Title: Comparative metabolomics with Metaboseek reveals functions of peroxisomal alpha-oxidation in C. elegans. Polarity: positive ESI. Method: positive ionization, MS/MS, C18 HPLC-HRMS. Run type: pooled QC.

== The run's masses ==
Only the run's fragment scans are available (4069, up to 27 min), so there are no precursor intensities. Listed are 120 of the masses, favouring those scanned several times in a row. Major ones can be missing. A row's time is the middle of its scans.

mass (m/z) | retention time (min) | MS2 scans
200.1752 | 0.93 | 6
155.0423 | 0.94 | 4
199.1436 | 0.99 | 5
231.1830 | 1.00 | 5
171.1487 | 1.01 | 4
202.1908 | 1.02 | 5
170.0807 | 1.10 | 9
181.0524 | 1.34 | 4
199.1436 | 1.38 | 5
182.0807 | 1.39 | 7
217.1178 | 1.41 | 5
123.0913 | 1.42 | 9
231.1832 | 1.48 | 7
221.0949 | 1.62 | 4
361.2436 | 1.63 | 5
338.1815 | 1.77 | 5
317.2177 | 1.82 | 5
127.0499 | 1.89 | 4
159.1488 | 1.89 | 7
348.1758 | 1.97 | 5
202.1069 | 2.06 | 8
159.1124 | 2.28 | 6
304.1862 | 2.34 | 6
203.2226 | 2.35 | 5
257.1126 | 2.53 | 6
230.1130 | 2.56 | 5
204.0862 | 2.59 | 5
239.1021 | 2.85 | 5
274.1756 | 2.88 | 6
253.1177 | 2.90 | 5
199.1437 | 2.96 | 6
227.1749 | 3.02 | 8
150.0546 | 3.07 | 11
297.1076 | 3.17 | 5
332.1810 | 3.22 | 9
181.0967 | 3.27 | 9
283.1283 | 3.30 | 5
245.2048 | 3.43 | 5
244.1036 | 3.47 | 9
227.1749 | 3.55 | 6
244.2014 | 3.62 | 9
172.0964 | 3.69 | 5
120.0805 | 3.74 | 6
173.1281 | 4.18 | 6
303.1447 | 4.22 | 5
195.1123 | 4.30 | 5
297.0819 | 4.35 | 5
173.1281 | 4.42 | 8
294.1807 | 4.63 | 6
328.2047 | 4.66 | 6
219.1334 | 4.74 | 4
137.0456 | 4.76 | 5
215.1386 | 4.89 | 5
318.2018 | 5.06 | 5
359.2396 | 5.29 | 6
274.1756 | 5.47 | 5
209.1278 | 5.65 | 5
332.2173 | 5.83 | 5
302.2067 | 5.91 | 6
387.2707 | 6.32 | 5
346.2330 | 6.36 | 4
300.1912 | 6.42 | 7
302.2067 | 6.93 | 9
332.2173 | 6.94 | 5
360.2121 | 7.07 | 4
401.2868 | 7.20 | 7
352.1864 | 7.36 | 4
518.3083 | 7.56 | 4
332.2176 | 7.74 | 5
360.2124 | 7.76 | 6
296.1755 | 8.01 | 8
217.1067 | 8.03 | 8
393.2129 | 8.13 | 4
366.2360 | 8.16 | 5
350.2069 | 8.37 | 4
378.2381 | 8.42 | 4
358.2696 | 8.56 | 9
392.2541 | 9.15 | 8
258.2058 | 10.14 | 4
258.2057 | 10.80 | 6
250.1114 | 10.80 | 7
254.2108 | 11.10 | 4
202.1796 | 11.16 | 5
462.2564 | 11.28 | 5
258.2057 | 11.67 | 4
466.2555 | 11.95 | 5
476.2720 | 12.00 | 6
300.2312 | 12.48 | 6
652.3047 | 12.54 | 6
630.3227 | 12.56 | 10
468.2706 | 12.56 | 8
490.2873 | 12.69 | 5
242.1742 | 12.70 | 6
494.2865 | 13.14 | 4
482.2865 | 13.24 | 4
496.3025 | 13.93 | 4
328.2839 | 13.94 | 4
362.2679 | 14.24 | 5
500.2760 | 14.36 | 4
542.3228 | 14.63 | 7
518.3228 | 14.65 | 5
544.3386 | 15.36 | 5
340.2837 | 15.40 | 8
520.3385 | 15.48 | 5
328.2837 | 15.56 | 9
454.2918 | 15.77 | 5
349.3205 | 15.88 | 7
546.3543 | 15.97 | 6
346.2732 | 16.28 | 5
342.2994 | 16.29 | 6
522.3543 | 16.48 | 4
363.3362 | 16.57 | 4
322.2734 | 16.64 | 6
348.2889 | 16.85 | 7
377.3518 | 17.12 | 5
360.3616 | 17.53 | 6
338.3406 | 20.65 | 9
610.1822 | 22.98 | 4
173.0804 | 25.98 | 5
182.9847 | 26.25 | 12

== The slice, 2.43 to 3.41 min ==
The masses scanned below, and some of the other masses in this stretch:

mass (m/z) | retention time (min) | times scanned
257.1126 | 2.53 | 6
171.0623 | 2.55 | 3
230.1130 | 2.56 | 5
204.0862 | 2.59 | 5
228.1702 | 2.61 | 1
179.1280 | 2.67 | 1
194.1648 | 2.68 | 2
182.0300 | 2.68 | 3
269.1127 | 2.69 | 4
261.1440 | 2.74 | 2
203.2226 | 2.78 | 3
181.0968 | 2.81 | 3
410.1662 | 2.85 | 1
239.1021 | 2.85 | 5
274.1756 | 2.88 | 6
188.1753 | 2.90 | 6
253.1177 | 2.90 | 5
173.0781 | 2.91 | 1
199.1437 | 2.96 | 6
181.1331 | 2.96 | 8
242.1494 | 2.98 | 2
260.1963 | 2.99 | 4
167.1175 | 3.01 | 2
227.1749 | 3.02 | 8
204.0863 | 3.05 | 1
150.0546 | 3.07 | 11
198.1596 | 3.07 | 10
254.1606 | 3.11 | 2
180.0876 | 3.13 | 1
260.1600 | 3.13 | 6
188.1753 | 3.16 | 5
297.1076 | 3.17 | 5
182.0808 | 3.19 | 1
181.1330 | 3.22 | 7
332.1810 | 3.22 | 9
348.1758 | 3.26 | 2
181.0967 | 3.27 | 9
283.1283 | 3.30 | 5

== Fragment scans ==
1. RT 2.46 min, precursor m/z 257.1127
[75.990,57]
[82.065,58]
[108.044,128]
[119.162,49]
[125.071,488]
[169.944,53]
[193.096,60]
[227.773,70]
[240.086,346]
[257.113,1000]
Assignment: [M+H]+ of C11H16N2O5; best candidate, uncertain: 1-(beta-Ribofuranosyl)-1,4-dihydronicotinamide, NC(=O)C1=CN(C2OC(CO)C(O)C2O)C=CC1.
Possible structures for C11H16N2O5 [M+H]+ (probability): 1-(beta-Ribofuranosyl)-1,4-dihydronicotinamide, NC(=O)C1=CN(C2OC(CO)C(O)C2O)C=CC1, p=0.54 | NC(=O)C1=CN(C2(O)COC(CO)C2O)C=CC1, p=0.03 | other, p=0.43
Peak formulas, by exact mass: 82.065 = C5H8N+ | 108.044 = C6H6NO+ | 125.071 = C6H9N2O+ | 193.096 = C10H13N2O2+ (loss of CH2O2 + H2O) | 240.086 = C11H14NO5+ (loss of NH3) | 257.113 = precursor

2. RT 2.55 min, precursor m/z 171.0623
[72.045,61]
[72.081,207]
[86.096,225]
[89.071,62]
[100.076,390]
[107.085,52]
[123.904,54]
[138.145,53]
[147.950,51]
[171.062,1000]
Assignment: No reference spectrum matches. No confident formula.

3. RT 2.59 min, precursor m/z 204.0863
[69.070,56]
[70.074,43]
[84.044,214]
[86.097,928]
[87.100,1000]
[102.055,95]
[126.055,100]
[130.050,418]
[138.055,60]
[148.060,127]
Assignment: Likely formula C8H13NO5 ([M+H]+, ion C8H14NO5+). Class: Carboxylic acids and derivatives.
Possible structures for C8H13NO5 [M+H]+ (probability): 2-(propanoylamino)pentanedioic acid, CCC(=O)NC(CCC(=O)O)C(=O)O, p=0.34 | other, p=0.66
Peak formulas, by exact mass: 69.070 = C5H9+ | 84.044 = C4H6NO+ | 86.097 = C5H12N+ | 102.055 = C4H8NO2+ | 126.055 = C6H8NO2+ (loss of C2H6O3) | 130.050 = C5H8NO3+ (loss of C3H6O2) | 138.055 = C7H8NO2+ | 148.060 = C5H10NO4+ (loss of C3H4O)

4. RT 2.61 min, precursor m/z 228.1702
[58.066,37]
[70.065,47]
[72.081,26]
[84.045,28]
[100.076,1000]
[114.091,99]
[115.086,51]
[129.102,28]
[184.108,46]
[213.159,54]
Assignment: Likely formula C11H21N3O2 ([M+H]+, ion C11H22N3O2+).
Peak formulas, by exact mass: 70.065 = C4H8N+ | 100.076 = C5H10NO+ | 114.091 = C6H12NO+ | 115.086 = C5H11N2O+ | 184.108 = C8H14N3O2+ (loss of C3H8)

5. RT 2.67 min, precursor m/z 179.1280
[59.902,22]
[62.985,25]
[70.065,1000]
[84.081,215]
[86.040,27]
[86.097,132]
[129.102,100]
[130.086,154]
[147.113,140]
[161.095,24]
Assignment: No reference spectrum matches. No confident formula. By mass alone: 147.113 C6H15N2O2+, 86.097 C5H12N+, 84.081 C5H10N+.

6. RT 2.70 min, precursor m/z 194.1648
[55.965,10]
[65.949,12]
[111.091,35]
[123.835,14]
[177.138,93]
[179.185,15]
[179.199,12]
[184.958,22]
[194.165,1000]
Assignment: Likely formula C11H19N3 ([M+H]+, ion C11H20N3+).
Peak formulas, by exact mass: 111.091 = C6H11N2+ (loss of C5H9N) | 177.138 = C11H17N2+ (loss of NH3) | 194.165 = precursor

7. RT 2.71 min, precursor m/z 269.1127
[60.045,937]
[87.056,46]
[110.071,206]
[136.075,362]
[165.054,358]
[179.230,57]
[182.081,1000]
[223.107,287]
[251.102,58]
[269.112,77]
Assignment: Ser-Tyr, C12H16N2O5, [M+H]+, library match (level 2). SMILES OCC(N)C(=O)NC(Cc1ccc(O)cc1)C(=O)O.
Peak formulas, by exact mass: 60.045 = C2H6NO+ | 87.056 = C3H7N2O+ | 136.075 = C8H10NO+ tyrosine immonium | 165.054 = C9H9O3+ | 182.081 = C9H12NO3+ (loss of C3H5NO2) | 223.107 = C11H15N2O3+ (loss of CH2O2) | 251.102 = C12H15N2O4+ (loss of H2O) | 269.112 = precursor

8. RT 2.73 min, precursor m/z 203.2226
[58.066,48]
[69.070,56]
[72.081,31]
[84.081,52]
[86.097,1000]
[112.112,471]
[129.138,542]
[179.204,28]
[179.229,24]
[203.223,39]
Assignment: Likely formula C10H26N4 ([M+H]+, ion C10H27N4+). Class: Organonitrogen compounds.
Possible structures for C10H26N4 [M+H]+ (probability): Spermine, NCCCNCCCCNCCCN, p=0.17 | other, p=0.83
Peak formulas, by exact mass: 58.066 = C3H8N+ | 69.070 = C5H9+ | 84.081 = C5H10N+ | 86.097 = C5H12N+ | 129.138 = C7H17N2+ (loss of C3H10N2) | 203.223 = precursor

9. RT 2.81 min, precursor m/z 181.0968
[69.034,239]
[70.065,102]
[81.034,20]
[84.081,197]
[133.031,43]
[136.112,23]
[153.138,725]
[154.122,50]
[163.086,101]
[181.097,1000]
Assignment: Ion formula probably C9H13N2O2+.

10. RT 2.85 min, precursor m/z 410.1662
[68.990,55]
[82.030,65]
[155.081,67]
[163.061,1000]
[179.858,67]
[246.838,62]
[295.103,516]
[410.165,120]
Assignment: [M+H]+ of C17H23N5O7, probably Queuosine, N=c1nc(O)c2c(CNC3C=CC(O)C3O)cn(C3OC(CO)C(O)C3O)c2[nH]1. Class: Pyrrolopyrimidines.
Possible structures for C17H23N5O7 [M+H]+ (probability): Queuosine, N=c1nc(O)c2c(CNC3C=CC(O)C3O)cn(C3OC(CO)C(O)C3O)c2[nH]1, p=0.70 | other, p=0.30
Peak formulas, by exact mass: 82.030 = C4H4NO+ | 155.081 = C7H11N2O2+ | 163.061 = C7H7N4O+ | 295.103 = C12H15N4O5+ | 410.165 = precursor

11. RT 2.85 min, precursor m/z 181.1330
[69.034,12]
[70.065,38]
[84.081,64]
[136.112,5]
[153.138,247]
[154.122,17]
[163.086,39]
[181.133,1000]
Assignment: The ion is C10H17N2O+.
Peak formulas, by exact mass: 69.034 = C4H5O+ | 70.065 = C4H8N+ | 84.081 = C5H10N+ (loss of C5H7NO) | 153.138 = C9H17N2+ (loss of CO) | 154.122 = C9H16NO+ (loss of HCN) | 181.133 = precursor

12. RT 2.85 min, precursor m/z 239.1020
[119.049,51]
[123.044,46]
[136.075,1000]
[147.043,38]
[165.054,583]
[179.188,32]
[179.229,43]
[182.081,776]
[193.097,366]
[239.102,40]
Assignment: [M+H]+, C11H14N2O4, NCC(=O)NC(Cc1ccc(O)cc1)C(=O)O, Gly-Tyr [level 2]. Belongs to Carboxylic acids and derivatives.
Peak formulas, by exact mass: 119.049 = C8H7O+ | 123.044 = C7H7O2+ | 136.075 = C8H10NO+ tyrosine immonium | 147.043 = C9H7O2+ (loss of C2H8N2O2) | 165.054 = C9H9O3+ (loss of C2H6N2O) | 182.081 = C9H12NO3+ (loss of C2H3NO) | 193.097 = C10H13N2O2+ (loss of CH2O2) | 239.102 = precursor

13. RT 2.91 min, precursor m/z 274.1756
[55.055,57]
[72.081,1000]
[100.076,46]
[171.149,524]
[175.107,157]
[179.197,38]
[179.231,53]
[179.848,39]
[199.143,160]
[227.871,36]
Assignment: [M+H]+ of C12H23N3O4; a weak lead is Val-Val-Gly, CC(C)C(N)C(=O)NC(C(=O)NCC(=O)O)C(C)C or something close to it.
Peak formulas, by exact mass: 55.055 = C4H7+ | 72.081 = C4H10N+ | 100.076 = C5H10NO+ | 171.149 = C9H19N2O+ | 175.107 = C7H15N2O3+ (loss of C5H9NO) | 199.143 = C10H19N2O2+ (loss of C2H5NO2)

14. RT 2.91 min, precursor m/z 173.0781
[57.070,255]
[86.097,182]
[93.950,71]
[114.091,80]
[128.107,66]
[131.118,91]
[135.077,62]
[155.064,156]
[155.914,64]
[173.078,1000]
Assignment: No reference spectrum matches. No confident formula.

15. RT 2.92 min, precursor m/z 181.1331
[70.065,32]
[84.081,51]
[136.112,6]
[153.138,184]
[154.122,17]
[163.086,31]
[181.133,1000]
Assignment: The ion is C10H17N2O+.
Possible structures for C10H16N2O [M+H]+ (probability): Smipine, O=CN1CCCCC1C1=NCCC1, p=0.09 | O=C1C2CCCN2CC2CCCN12 (in silico), p=0.08 | other, p=0.83
Peak formulas, by exact mass: 70.065 = C4H8N+ | 84.081 = C5H10N+ (loss of C5H7NO) | 153.138 = C9H17N2+ (loss of CO) | 154.122 = C9H16NO+ (loss of HCN) | 181.133 = precursor

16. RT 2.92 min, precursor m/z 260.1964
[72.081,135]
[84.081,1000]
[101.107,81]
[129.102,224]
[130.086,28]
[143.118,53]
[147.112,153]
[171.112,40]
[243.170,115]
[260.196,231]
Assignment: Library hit: H-Lys-Leu-OH; C12H25N3O3; [M+H]+; CC(C)CC(NC(=O)C(N)CCCCN)C(=O)O. Ambiguous: Lysyl-Isoleucine (CCC(C)C(NC(=O)C(N)CCCCN)C(=O)O) fits too. Compound class: Organic acids and derivatives / Carboxylic acids and derivatives.
Peak formulas, by exact mass: 84.081 = C5H10N+ | 101.107 = C5H13N2+ | 129.102 = C6H13N2O+ | 130.086 = C6H12NO2+ | 147.112 = C6H15N2O2+ | 243.170 = C12H23N2O3+ (loss of NH3) | 260.196 = precursor

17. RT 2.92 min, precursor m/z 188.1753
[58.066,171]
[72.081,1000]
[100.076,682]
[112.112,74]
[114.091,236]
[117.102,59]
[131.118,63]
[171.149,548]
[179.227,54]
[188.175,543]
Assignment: C9H21N3O, seen as [M+H]+; assigned to N8-Acetylspermidine, CC(=O)NCCCCNCCCN. Class: Carboximidic acids and derivatives.
Possible structures for C9H21N3O [M+H]+ (probability): N8-Acetylspermidine, CC(=O)NCCCCNCCCN, p=0.93 | other, p=0.07
Peak formulas, by exact mass: 58.066 = C3H8N+ | 72.081 = C4H10N+ | 100.076 = C5H10NO+ (loss of C4H12N2) | 112.112 = C7H14N+ (loss of C2H8N2O) | 114.091 = C6H12NO+ (loss of C3H10N2) | 117.102 = C5H13N2O+ (loss of C4H9N) | 131.118 = C6H15N2O+ (loss of C3H7N) | 171.149 = C9H19N2O+ (loss of NH3) | 188.175 = precursor

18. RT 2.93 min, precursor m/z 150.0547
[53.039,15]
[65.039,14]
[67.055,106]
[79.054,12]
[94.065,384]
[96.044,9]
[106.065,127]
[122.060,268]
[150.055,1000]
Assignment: The ion is C8H8NO2+. Class: Pyridines and derivatives.
Peak formulas, by exact mass: 67.055 = C5H7+ (loss of C3HNO2) | 94.065 = C6H8N+ (loss of C2O2) | 106.065 = C7H8N+ (loss of CO2) | 122.060 = C7H8NO+ (loss of CO) | 150.055 = precursor

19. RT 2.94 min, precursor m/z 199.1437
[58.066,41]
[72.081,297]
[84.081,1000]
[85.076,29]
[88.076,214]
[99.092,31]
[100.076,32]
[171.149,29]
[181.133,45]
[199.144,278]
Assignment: The ion is C10H19N2O2+.
Peak formulas, by exact mass: 58.066 = C3H8N+ | 72.081 = C4H10N+ | 84.081 = C5H10N+ | 88.076 = C4H10NO+ | 181.133 = C10H17N2O+ (loss of H2O) | 199.144 = precursor

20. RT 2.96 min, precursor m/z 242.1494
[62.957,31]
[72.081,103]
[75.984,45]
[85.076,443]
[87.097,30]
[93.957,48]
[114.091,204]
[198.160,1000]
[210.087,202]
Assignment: Ion formula probably C11H20N3O3+.
Peak formulas, by exact mass: 72.081 = C4H10N+ | 85.076 = C4H9N2+ | 114.091 = C6H12NO+ | 198.160 = C10H20N3O+ (loss of CO2)

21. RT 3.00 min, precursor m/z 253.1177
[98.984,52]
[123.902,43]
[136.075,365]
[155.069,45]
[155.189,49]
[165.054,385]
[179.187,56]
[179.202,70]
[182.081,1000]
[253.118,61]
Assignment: Likely formula C12H16N2O4 ([M+H]+, ion C12H17N2O4+). Class: Carboxylic acids and derivatives. A better scan would help confirm this.
Possible structures for C12H16N2O4 [M+H]+ (probability): CC(N)C(=O)NC(Cc1ccc(O)cc1)C(=O)O, p=0.45 | CNCC(=O)NC(Cc1ccc(O)cc1)C(=O)O, p=0.03 | other, p=0.52
Peak formulas, by exact mass: 136.075 = C8H10NO+ | 165.054 = C9H9O3+ (loss of C3H8N2O) | 182.081 = C9H12NO3+ (loss of C3H5NO) | 253.118 = precursor

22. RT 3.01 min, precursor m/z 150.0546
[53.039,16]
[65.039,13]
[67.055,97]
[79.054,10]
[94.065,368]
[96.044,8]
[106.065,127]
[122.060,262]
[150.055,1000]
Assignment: The ion is C8H8NO2+.
Peak formulas, by exact mass: 53.039 = C4H5+ (loss of C4H3NO2) | 67.055 = C5H7+ (loss of C3HNO2) | 94.065 = C6H8N+ (loss of C2O2) | 106.065 = C7H8N+ (loss of CO2) | 122.060 = C7H8NO+ (loss of CO) | 150.055 = precursor

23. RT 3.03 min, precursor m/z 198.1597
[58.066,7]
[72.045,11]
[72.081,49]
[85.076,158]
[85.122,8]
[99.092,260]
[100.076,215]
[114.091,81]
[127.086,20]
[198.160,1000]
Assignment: Ion formula probably C10H20N3O+.
Peak formulas, by exact mass: 72.045 = C3H6NO+ | 72.081 = C4H10N+ | 85.076 = C4H9N2+ | 99.092 = C5H11N2+ (loss of C5H9NO) | 100.076 = C5H10NO+ (loss of C5H10N2) | 114.091 = C6H12NO+ (loss of C4H8N2) | 127.086 = C6H11N2O+ (loss of C4H9N) | 198.160 = precursor

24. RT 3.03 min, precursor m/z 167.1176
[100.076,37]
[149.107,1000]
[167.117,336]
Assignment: Likely formula C9H14N2O ([M+H]+, ion C9H15N2O+).
Peak formulas, by exact mass: 149.107 = C9H13N2+ (loss of H2O) | 167.117 = precursor

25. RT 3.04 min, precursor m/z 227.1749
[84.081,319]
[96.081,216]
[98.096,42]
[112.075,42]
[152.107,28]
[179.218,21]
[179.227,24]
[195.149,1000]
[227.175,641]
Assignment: Likely formula C12H22N2O2 ([M+H]+, ion C12H23N2O2+).
Possible structures for C12H22N2O2 [M+H]+ (probability): COC(C)(C)CN1CCC(NC2CC2)C1=O, p=0.07 | 3-(2-methoxy-2-methylpropyl)-1,3-diazaspiro[4.4]nonan-4-one, COC(C)(C)CN1CNC2(CCCC2)C1=O, p=0.03 | other, p=0.90
Peak formulas, by exact mass: 84.081 = C5H10N+ | 96.081 = C6H10N+ | 98.096 = C6H12N+ | 112.075 = C6H10NO+ | 195.149 = C11H19N2O+ (loss of CH4O) | 227.175 = precursor

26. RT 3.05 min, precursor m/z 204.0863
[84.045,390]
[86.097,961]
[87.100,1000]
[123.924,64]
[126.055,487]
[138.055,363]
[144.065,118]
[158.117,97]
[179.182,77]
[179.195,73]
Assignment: Ion formula probably C8H14NO5+.
Peak formulas, by exact mass: 84.045 = C4H6NO+ | 86.097 = C5H12N+ | 126.055 = C6H8NO2+ (loss of C2H6O3) | 138.055 = C7H8NO2+ | 144.065 = C6H10NO3+ (loss of C2H4O2)

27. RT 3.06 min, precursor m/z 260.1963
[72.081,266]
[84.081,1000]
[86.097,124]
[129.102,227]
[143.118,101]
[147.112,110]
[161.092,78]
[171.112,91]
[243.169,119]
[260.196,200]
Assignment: Formula C12H25N3O3, ion [M+H]+. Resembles H-Lys-Leu-OH (CC(C)CC(NC(=O)C(N)CCCCN)C(=O)O) but not peak for peak; possibly an isomer. Alternative with the same formula: Lysyl-Isoleucine (CCC(C)C(NC(=O)C(N)CCCCN)C(=O)O). Belongs to Organic acids and derivatives / Carboxylic acids and derivatives.
Peak formulas, by exact mass: 84.081 = C5H10N+ | 86.097 = C5H12N+ | 129.102 = C6H13N2O+ | 147.112 = C6H15N2O2+ | 243.169 = C12H23N2O3+ (loss of NH3) | 260.196 = precursor

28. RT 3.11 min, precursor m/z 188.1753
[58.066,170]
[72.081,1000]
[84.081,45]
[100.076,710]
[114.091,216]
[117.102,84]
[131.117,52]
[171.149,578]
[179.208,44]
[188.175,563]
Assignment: Likely N8-Acetylspermidine, CC(=O)NCCCCNCCCN or a close isomer (C9H21N3O, [M+H]+). Class: Carboximidic acids and derivatives.
Peak formulas, by exact mass: 58.066 = C3H8N+ | 72.081 = C4H10N+ | 84.081 = C5H10N+ | 100.076 = C5H10NO+ (loss of C4H12N2) | 114.091 = C6H12NO+ (loss of C3H10N2) | 117.102 = C5H13N2O+ (loss of C4H9N) | 131.117 = C6H15N2O+ (loss of C3H7N) | 171.149 = C9H19N2O+ (loss of NH3) | 188.175 = precursor

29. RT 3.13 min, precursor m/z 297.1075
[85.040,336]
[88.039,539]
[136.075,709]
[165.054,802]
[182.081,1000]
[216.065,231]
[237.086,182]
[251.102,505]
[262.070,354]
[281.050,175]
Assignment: Likely Aspartyltyrosine, NC(CC(=O)O)C(=O)NC(Cc1ccc(O)cc1)C(=O)O or a close isomer (C13H16N2O6, [M+H]+). Class: Carboxylic acids and derivatives.
Peak formulas, by exact mass: 85.040 = C3H5N2O+ | 88.039 = C3H6NO2+ | 136.075 = C8H10NO+ | 165.054 = C9H9O3+ | 182.081 = C9H12NO3+ | 216.065 = C12H10NO3+ | 237.086 = C11H13N2O4+ (loss of C2H4O2) | 251.102 = C12H15N2O4+ (loss of CH2O2) | 262.070 = C13H12NO5+ (loss of H2O + NH3)

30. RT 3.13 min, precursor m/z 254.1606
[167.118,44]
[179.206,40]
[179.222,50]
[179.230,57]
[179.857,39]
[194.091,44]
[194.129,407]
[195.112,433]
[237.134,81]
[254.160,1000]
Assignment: [M+H]+ of C11H19N5O2; a weak lead is Verpacamide A, NC(N)=NCCCC1NC(=O)C2CCCN2C1=O or something close to it. Class: Carboxylic acids and derivatives.
Peak formulas, by exact mass: 167.118 = C9H15N2O+ (loss of C2H5N3O) | 194.091 = C9H12N3O2+ (loss of C2H8N2) | 194.129 = C10H16N3O+ (loss of CH4N2O) | 195.112 = C10H15N2O2+ (loss of CH5N3) | 237.134 = C11H17N4O2+ (loss of NH3) | 254.160 = precursor

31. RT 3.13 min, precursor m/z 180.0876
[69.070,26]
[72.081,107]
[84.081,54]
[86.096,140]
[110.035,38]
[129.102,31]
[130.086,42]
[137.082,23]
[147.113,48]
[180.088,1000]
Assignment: Ion formula probably C7H10N5O+. This spectrum alone may not be enough to confirm it.

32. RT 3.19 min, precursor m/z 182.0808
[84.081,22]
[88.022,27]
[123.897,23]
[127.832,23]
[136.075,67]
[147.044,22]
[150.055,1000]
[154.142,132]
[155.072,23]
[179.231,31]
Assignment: Likely formula C9H11NO3 ([M+H]+, ion C9H12NO3+).
Peak formulas, by exact mass: 136.075 = C8H10NO+ (loss of CH2O2) | 150.055 = C8H8NO2+ (loss of CH4O)

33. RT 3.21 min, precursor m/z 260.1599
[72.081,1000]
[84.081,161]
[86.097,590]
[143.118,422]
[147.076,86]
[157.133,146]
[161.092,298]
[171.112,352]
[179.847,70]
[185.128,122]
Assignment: [M+H]+ of C11H21N3O4; a weak lead is Val-Ala-Ala, CC(NC(=O)C(C)NC(=O)C(N)C(C)C)C(=O)O or something close to it. Class: Polypeptides.
Peak formulas, by exact mass: 72.081 = C4H10N+ | 84.081 = C5H10N+ | 86.097 = C5H12N+ | 143.118 = C7H15N2O+ | 147.076 = C5H11N2O3+ | 157.133 = C8H17N2O+ | 161.092 = C6H13N2O3+ (loss of C5H9NO) | 171.112 = C8H15N2O2+ (loss of C3H7NO2) | 185.128 = C9H17N2O2+ (loss of C2H5NO2)

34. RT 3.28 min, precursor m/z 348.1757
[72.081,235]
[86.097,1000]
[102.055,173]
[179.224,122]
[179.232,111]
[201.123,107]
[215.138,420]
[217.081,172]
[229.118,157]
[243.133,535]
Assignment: [M+H]+ of C14H25N3O7; a weak lead is Ile-Glu-Ser, CCC(C)C(N)C(=O)NC(CCC(=O)O)C(=O)NC(CO)C(=O)O or something close to it.
Peak formulas, by exact mass: 72.081 = C4H10N+ | 86.097 = C5H12N+ | 102.055 = C4H8NO2+ | 201.123 = C9H17N2O3+ | 215.138 = C10H19N2O3+ | 217.081 = C8H13N2O5+ | 229.118 = C10H17N2O4+ | 243.133 = C11H19N2O4+

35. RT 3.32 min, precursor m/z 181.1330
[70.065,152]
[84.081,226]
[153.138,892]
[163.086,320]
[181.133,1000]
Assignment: The ion is C10H17N2O+.
Possible structures for C10H16N2O [M+H]+ (probability): Smipine, O=CN1CCCCC1C1=NCCC1, p=0.09 | O=C1C2CCCN2CC2CCCN12 (in silico), p=0.08 | other, p=0.83
Peak formulas, by exact mass: 70.065 = C4H8N+ | 84.081 = C5H10N+ (loss of C5H7NO) | 153.138 = C9H17N2+ (loss of CO) | 181.133 = precursor

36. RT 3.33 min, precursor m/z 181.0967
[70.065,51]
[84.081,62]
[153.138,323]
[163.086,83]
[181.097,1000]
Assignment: Ion formula probably C9H13N2O2+.

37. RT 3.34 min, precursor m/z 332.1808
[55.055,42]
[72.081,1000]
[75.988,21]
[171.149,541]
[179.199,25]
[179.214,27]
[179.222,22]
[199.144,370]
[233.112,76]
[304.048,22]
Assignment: Likely formula C14H25N3O6 ([M+H]+, ion C14H26N3O6+). Class: Polypeptides.
Possible structures for C14H25N3O6 [M+H]+ (probability): Val-Val-Asp, CC(C)C(N)C(=O)NC(C(=O)NC(CC(=O)O)C(=O)O)C(C)C, p=0.48 | other, p=0.52
Peak formulas, by exact mass: 55.055 = C4H7+ | 72.081 = C4H10N+ | 171.149 = C9H19N2O+ | 199.144 = C10H19N2O2+ | 233.112 = C9H17N2O5+ (loss of C5H9NO)

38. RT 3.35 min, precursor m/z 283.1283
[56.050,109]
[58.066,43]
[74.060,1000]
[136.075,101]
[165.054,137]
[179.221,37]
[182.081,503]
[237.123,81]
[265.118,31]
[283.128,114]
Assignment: Likely Thr-Tyr, CC(O)C(N)C(=O)NC(Cc1ccc(O)cc1)C(=O)O or a close isomer (C13H18N2O5, [M+H]+). Class: Carboxylic acids and derivatives.
Peak formulas, by exact mass: 56.050 = C3H6N+ | 58.066 = C3H8N+ | 74.060 = C3H8NO+ | 136.075 = C8H10NO+ | 165.054 = C9H9O3+ | 182.081 = C9H12NO3+ | 237.123 = C12H17N2O3+ (loss of CH2O2) | 283.128 = precursor

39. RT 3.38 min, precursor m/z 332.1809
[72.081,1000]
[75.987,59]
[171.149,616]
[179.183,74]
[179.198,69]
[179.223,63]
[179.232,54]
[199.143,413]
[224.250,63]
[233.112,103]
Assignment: Likely formula C14H25N3O6 ([M+H]+, ion C14H26N3O6+).
Possible structures for C14H25N3O6 [M+H]+ (probability): Val-Val-Asp, CC(C)C(N)C(=O)NC(C(=O)NC(CC(=O)O)C(=O)O)C(C)C, p=0.48 | other, p=0.52
Peak formulas, by exact mass: 72.081 = C4H10N+ | 171.149 = C9H19N2O+ | 199.143 = C10H19N2O2+ | 233.112 = C9H17N2O5+ (loss of C5H9NO)

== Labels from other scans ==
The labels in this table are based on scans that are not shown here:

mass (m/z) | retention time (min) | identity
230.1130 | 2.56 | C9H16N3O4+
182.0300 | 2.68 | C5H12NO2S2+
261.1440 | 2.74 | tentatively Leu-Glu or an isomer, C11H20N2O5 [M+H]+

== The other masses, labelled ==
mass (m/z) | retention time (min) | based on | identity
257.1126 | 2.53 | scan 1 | tentatively 1-(beta-Ribofuranosyl)-1,4-dihydronicotinamide, C11H16N2O5 [M+H]+
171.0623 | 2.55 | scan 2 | unknown
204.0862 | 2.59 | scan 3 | probably C8H13NO5 [M+H]+
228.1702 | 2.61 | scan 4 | probably C11H21N3O2 [M+H]+
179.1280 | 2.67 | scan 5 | unknown
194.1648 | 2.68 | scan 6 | probably C11H19N3 [M+H]+
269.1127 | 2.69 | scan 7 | putatively Ser-Tyr, C12H16N2O5 [M+H]+
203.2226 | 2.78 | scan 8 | probably C10H26N4 [M+H]+
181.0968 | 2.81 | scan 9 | tentatively C9H13N2O2+
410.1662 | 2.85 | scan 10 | likely Queuosine, C17H23N5O7 [M+H]+
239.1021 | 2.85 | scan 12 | putatively Gly-Tyr, C11H14N2O4 [M+H]+
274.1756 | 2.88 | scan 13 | tentatively Val-Val-Gly or an isomer, C12H23N3O4 [M+H]+
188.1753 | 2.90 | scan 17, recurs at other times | N8-Acetylspermidine, C9H21N3O [M+H]+ (perhaps background, or a peak's tail)
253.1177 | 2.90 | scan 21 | probably C12H16N2O4 [M+H]+
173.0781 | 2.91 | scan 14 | unknown
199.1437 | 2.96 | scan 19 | C10H19N2O2+
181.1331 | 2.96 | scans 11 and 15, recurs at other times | C10H17N2O+ (perhaps background, or a peak's tail)
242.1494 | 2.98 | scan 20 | tentatively C11H20N3O3+
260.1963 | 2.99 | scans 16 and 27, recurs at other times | putatively H-Lys-Leu-OH or an isomer, C12H25N3O3 [M+H]+ (perhaps background, or a peak's tail)
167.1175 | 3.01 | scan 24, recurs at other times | probably C9H14N2O [M+H]+ (perhaps background, or a peak's tail)
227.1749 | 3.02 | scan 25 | probably C12H22N2O2 [M+H]+
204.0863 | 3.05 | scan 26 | tentatively C8H14NO5+
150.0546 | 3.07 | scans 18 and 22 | C8H8NO2+
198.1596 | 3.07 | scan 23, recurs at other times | tentatively C10H20N3O+ (perhaps background, or a peak's tail)
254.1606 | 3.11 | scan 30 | tentatively Verpacamide A or an isomer, C11H19N5O2 [M+H]+
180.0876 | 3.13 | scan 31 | tentatively C7H10N5O+
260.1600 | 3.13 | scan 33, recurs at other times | tentatively Val-Ala-Ala or an isomer, C11H21N3O4 [M+H]+ (perhaps background, or a peak's tail)
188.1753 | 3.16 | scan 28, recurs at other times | likely N8-Acetylspermidine or an isomer, C9H21N3O [M+H]+ (perhaps background, or a peak's tail)
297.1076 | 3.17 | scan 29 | likely Aspartyltyrosine or an isomer, C13H16N2O6 [M+H]+
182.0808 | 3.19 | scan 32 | probably C9H11NO3 [M+H]+
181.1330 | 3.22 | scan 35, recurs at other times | C10H17N2O+ (perhaps background, or a peak's tail)
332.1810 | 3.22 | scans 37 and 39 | probably C14H25N3O6 [M+H]+
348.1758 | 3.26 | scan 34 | tentatively Ile-Glu-Ser or an isomer, C14H25N3O7 [M+H]+
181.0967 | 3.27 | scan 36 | tentatively C9H13N2O2+
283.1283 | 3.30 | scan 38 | likely Thr-Tyr or an isomer, C13H18N2O5 [M+H]+